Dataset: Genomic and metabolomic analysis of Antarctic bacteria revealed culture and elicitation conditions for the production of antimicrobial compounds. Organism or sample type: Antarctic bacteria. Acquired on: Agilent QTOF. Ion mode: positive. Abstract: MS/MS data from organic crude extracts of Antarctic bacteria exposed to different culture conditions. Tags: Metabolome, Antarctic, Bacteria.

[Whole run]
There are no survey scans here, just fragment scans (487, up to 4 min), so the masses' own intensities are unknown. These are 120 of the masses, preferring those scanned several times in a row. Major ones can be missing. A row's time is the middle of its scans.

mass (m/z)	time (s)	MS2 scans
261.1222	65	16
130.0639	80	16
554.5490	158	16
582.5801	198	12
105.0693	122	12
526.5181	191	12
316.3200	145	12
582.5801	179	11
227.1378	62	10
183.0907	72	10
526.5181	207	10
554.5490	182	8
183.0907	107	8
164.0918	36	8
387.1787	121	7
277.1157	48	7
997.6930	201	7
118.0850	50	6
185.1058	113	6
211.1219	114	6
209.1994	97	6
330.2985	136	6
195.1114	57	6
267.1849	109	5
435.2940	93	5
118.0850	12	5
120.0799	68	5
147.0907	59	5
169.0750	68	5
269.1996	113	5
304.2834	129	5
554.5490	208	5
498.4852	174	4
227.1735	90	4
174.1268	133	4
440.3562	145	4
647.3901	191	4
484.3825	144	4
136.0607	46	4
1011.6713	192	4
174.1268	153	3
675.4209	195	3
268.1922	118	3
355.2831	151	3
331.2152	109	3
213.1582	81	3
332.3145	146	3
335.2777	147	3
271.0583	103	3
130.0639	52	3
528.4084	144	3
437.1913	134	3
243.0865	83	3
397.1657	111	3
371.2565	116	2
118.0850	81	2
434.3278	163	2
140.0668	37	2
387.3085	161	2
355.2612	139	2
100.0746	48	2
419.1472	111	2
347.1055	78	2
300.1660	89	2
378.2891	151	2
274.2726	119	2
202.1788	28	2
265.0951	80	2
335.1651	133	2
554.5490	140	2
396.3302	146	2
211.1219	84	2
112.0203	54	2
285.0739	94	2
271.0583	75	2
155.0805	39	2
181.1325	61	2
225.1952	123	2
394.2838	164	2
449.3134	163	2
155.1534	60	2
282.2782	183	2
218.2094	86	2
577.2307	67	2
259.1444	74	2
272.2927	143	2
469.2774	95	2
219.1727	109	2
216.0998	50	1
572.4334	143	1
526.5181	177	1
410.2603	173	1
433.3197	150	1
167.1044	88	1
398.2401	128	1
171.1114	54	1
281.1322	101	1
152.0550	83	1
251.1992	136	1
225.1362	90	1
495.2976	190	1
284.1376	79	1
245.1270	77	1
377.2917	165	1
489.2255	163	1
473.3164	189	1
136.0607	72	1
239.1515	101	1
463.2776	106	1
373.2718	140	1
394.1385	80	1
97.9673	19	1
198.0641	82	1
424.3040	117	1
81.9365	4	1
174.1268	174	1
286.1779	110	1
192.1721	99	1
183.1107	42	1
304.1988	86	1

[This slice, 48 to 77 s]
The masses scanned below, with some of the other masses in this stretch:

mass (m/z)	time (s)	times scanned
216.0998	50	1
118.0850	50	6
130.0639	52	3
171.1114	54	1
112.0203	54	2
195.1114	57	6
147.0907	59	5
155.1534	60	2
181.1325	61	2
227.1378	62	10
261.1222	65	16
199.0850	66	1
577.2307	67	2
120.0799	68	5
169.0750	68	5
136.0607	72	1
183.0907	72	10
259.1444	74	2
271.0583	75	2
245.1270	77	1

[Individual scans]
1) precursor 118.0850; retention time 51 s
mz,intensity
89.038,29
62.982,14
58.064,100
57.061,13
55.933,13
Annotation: Ion formula C5H12NO2+; adduct and structure open. Confidence 0.92.
Peak assignments:
  58.064: C3H8N+ loss of C2H4O2

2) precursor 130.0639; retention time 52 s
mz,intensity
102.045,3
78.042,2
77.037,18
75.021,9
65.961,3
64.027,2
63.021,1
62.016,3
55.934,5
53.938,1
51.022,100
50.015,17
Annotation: [M+H]+, C9H7N, c1ccc2ncccc2c1, Quinoline [level 2] No standard was run, so an isomer is possible.
Peak assignments:
  51.022: C4H3+ loss of C5H5N
  77.037: C6H5+ phenyl

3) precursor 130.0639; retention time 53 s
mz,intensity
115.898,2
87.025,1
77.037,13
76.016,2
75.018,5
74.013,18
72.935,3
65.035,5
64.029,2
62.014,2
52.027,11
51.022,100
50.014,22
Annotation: Ion formula C9H8N+; adduct and structure open. Confidence 0.99. Likely class: Quinolines and derivatives.
Peak assignments:
  51.022: C4H3+ loss of C5H5N
  77.037: C6H5+ loss of C3H3N

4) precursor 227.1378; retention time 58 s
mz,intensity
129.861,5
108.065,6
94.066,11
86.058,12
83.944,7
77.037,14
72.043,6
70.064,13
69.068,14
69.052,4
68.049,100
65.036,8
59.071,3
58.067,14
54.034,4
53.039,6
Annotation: C11H19N2O3+; most likely C11H18N2O3 as [M+H]+. No structure assigned. Confidence 0.92.
Peak assignments:
  53.039: C4H5+
  68.049: C4H6N+
  70.064: C4H8N+
  72.043: C3H6NO+
  77.037: C6H5+
  94.066: C6H8N+
  108.065: C3H10NO3+
Structure candidates for C11H18N2O3 [M+H]+, most likely first:
  cyclo(L-Leu-L-4-Hyp), CC(C)CC1NC(=O)C2CC(O)CN2C1=O, p=0.08
  CC(C)CC1NC(=O)C2C(O)CCN2C1=O, p=0.04
  other, p=0.88

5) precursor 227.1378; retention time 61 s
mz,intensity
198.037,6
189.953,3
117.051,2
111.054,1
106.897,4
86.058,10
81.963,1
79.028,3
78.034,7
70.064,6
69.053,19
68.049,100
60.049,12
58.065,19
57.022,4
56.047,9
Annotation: C11H19N2O3+; most likely C11H18N2O3 as [M+H]+. No structure assigned. Confidence 0.95.
Peak assignments:
  58.065: C3H8N+
  68.049: C4H6N+
  70.064: C4H8N+
  78.034: C5H4N+
Structure candidates for C11H18N2O3 [M+H]+, most likely first:
  CC(C)CC1NC(=O)C2C(O)CCN2C1=O, p=0.10
  cyclo(L-Leu-L-4-Hyp), CC(C)CC1NC(=O)C2CC(O)CN2C1=O, p=0.09
  CCC(C)C1NC(=O)C2C(O)CCN2C1=O, p=0.06
  CCC(C)C1NC(=O)C2CC(O)CN2C1=O, p=0.04
  other, p=0.71

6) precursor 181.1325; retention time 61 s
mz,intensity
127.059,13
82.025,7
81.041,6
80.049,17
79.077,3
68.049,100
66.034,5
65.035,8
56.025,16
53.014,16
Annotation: C10H17N2O+; most likely C10H16N2O as [M+H]+. No structure assigned. Confidence 0.92.
Peak assignments:
  53.014: C2HN2+
  66.034: C4H4N+
  68.049: C4H6N+
  80.049: C5H6N+
Structure candidates for C10H16N2O [M+H]+, most likely first:
  C#CCN1CC(C)C(=NO)CC1C, p=0.14
  N-butan-2-yloxy-1-(1H-pyrrol-2-yl)ethanimine, CCC(C)ON=C(C)c1ccc[nH]1, p=0.03
  other, p=0.83

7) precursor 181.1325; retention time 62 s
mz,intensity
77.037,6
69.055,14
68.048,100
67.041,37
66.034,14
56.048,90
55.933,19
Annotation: C10H17N2O+; most likely C10H16N2O as [M+H]+. No structure assigned. Confidence 0.91.
Peak assignments:
  56.048: C3H6N+
  66.034: C4H4N+
  68.048: C4H6N+
  77.037: C6H5+
Structure candidates for C10H16N2O [M+H]+, most likely first:
  C#CCN1CC(C)C(=NO)CC1C, p=0.20
  5-piperidin-3-yloxy-1,2-dihydropyridine, C1=CC(OC2CCCNC2)=CNC1, p=0.07
  3-ethyl-5-methyl-4-pyrrolidin-2-yl-1,2-oxazole, CCc1noc(C)c1C1CCCN1, p=0.05
  other, p=0.68

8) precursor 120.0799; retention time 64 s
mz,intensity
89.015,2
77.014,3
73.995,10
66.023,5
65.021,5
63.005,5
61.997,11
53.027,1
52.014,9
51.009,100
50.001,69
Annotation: Ion formula C8H10N+; adduct and structure open. Confidence 0.99.
Peak assignments:
  50.001: C3N+ loss of C5H10

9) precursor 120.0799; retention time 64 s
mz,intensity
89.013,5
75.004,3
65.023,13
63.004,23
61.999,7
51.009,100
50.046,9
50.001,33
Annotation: Ion formula C8H10N+; adduct and structure open. Confidence 0.99.
Peak assignments:
  50.001: C3N+ loss of C5H10

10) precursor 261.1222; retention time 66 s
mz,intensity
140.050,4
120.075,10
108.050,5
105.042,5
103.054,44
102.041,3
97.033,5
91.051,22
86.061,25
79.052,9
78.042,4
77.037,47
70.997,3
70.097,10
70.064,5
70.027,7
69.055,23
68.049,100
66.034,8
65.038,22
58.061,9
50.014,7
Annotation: C14H17N2O3+; most likely C14H16N2O3 as [M+H]+. No structure assigned. Confidence 0.97. Likely class: Carboxylic acids and derivatives.
Peak assignments:
  65.038: C5H5+
  66.034: C4H4N+
  68.049: C4H6N+
  70.027: C3H4NO+
  70.064: C4H8N+
  77.037: C6H5+
  86.061: C4H8NO+
  91.051: C2H7N2O2+
  103.054: C8H7+
Structure candidates for C14H16N2O3 [M+H]+, most likely first:
  cyclo(Phe-4-Hyp), O=C1C(Cc2ccccc2)N=C(O)C2CC(O)CN12, p=0.33
  cyclo(-L-Phe-D-6-Hyp), O=C1C(Cc2ccccc2)N=C(O)C2(O)CCCN12, p=0.07
  CC12CCC(=O)N1C(Cc1ccccc1)C(=O)N2O, p=0.06
  O=C1NC(Cc2ccccc2)C(=O)N2CCC(O)C12, p=0.05
  other, p=0.49

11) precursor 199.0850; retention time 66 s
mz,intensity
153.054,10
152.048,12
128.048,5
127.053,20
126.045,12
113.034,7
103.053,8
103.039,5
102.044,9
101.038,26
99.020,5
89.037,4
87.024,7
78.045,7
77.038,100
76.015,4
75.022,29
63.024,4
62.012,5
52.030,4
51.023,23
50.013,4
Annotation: C12H11N2O+; most likely C12H10N2O as [M+H]+. No structure assigned. Confidence 0.98.
Peak assignments:
  51.023: C4H3+
  77.038: C6H5+
  101.038: C8H5+ loss of C4H6N2O
  103.053: C8H7+ loss of C4H4N2O
  127.053: C10H7+ loss of C2H4N2O
  128.048: C9H6N+ loss of C3H5NO
  152.048: C11H6N+ loss of CH5NO

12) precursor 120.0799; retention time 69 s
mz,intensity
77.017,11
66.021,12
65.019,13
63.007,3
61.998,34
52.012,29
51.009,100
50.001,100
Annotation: Ion formula C8H10N+; adduct and structure open. Confidence 0.99.
Peak assignments:
  50.001: C3N+ loss of C5H10

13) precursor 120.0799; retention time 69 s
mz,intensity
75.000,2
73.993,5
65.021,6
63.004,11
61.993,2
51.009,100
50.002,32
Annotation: Ion formula C8H10N+; adduct and structure open. Confidence 0.99.
Peak assignments:
  50.002: C3N+ loss of C5H10

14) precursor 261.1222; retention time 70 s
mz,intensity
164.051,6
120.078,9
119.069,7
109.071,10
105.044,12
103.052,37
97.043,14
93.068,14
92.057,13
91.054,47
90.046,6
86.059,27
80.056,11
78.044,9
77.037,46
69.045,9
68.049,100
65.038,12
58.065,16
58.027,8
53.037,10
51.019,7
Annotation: C14H17N2O3+; most likely C14H16N2O3 as [M+H]+. No structure assigned. Confidence 0.95. Likely class: Carboxylic acids and derivatives.
Peak assignments:
  53.037: C4H5+
  58.065: C3H8N+
  65.038: C5H5+
  68.049: C4H6N+
  69.045: C3H5N2+
  77.037: C6H5+
  86.059: C4H8NO+
  91.054: C7H7+
  93.068: C7H9+
  103.052: C8H7+
  105.044: C6H5N2+
  119.069: C5H11O3+
Structure candidates for C14H16N2O3 [M+H]+, most likely first:
  cyclo(Phe-4-Hyp), O=C1C(Cc2ccccc2)N=C(O)C2CC(O)CN12, p=0.33
  cyclo(-L-Phe-D-6-Hyp), O=C1C(Cc2ccccc2)N=C(O)C2(O)CCCN12, p=0.07
  CC12CCC(=O)N1C(Cc1ccccc1)C(=O)N2O, p=0.06
  O=C1NC(Cc2ccccc2)C(=O)N2CCC(O)C12, p=0.05
  other, p=0.49

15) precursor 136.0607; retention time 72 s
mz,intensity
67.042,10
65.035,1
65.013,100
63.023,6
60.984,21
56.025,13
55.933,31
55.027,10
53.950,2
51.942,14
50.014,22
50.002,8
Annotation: Ion formula C5H6N5+; adduct and structure open. Confidence 1.00.
Peak assignments:
  50.002: C3N+ loss of C2H6N4
  65.013: C3HN2+ loss of C2H5N3

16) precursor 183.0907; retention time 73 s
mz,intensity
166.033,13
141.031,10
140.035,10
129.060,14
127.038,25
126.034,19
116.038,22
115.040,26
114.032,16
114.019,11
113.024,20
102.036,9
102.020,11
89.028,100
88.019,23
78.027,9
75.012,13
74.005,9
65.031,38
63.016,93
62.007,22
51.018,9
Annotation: Ion formula C12H11N2+; adduct and structure open. This scan alone may not settle the call. Some main peaks are unassigned, so the spectrum may be mixed.

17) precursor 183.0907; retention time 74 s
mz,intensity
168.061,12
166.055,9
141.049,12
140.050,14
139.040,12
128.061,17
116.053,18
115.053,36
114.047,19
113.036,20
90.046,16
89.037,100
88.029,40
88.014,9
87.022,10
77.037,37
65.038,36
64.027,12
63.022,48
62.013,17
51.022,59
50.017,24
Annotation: C12H11N2+; most likely C12H10N2 as [M+H]+. No structure assigned. Confidence 0.94.
Peak assignments:
  51.022: C4H3+
  63.022: C5H3+
  65.038: C5H5+
  77.037: C6H5+
  89.037: C7H5+ loss of C5H6N2
  115.053: C9H7+ loss of C3H4N2
  140.050: C10H6N+ loss of C2H5N

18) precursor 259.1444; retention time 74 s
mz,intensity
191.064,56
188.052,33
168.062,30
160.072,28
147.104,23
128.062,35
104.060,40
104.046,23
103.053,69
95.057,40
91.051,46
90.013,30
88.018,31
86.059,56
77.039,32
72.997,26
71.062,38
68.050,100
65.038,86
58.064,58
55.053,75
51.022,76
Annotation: By mass alone: 86.059 C4H8NO+, 71.062 C3H7N2+, 68.050 C4H6N+, 58.064 C3H8N+, 55.053 C4H7+. Formula candidates: C15H19N2O2+ 0.23. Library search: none.

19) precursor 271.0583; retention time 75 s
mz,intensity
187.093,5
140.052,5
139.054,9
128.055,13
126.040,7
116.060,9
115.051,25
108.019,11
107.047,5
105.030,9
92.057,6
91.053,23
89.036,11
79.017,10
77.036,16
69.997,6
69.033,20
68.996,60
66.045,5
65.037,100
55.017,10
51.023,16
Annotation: Ion formula C15H11O5+; adduct and structure open. Confidence 1.00.
Peak assignments:
  51.023: C4H3+
  55.017: C3H3O+
  65.037: C5H5+
  68.996: C3HO2+
  69.033: C4H5O+
  79.017: C5H3O+
  91.053: C7H7+
  107.047: C7H7O+
  139.054: C11H7+

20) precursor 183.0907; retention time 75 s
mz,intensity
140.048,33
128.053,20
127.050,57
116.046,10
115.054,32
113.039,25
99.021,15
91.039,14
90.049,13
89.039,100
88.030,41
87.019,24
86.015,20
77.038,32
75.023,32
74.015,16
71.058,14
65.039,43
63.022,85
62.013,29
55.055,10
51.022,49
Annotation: C12H11N2+; most likely C12H10N2 as [M+H]+. No structure assigned. Confidence 0.94.
Peak assignments:
  51.022: C4H3+
  55.055: C4H7+
  63.022: C5H3+
  65.039: C5H5+
  77.038: C6H5+
  89.039: C7H5+ loss of C5H6N2
  113.039: C9H5+ loss of C3H6N2
  115.054: C9H7+ loss of C3H4N2
  140.048: C10H6N+ loss of C2H5N

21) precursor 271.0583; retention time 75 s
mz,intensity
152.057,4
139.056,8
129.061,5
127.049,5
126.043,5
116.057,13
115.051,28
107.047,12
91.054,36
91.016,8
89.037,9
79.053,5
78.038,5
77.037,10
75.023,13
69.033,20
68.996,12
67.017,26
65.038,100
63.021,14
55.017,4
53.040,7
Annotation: Ion formula C15H11O5+; adduct and structure open. Confidence 1.00.
Peak assignments:
  53.040: C4H5+
  55.017: C3H3O+
  65.038: C5H5+
  67.017: C4H3O+
  68.996: C3HO2+
  69.033: C4H5O+
  77.037: C6H5+
  91.054: C7H7+

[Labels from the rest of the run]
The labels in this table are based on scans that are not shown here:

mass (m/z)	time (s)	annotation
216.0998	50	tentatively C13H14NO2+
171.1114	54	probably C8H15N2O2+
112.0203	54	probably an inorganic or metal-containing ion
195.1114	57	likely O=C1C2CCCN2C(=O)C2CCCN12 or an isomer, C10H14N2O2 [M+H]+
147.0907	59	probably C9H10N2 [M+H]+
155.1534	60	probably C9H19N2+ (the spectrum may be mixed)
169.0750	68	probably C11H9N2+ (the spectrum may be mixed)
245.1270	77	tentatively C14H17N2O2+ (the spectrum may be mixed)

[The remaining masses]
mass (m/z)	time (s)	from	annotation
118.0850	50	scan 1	C5H12NO2+
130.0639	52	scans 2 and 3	putatively Quinoline, C9H7N [M+H]+
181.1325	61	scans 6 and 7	probably C10H16N2O [M+H]+
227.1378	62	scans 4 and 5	probably C11H18N2O3 [M+H]+
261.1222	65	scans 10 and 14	probably C14H16N2O3 [M+H]+
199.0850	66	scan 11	probably C12H10N2O [M+H]+
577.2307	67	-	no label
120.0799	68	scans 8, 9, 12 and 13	C8H10N+
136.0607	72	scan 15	C5H6N5+
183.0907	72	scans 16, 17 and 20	probably C12H10N2 [M+H]+
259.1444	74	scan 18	no label
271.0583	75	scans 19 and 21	C15H11O5+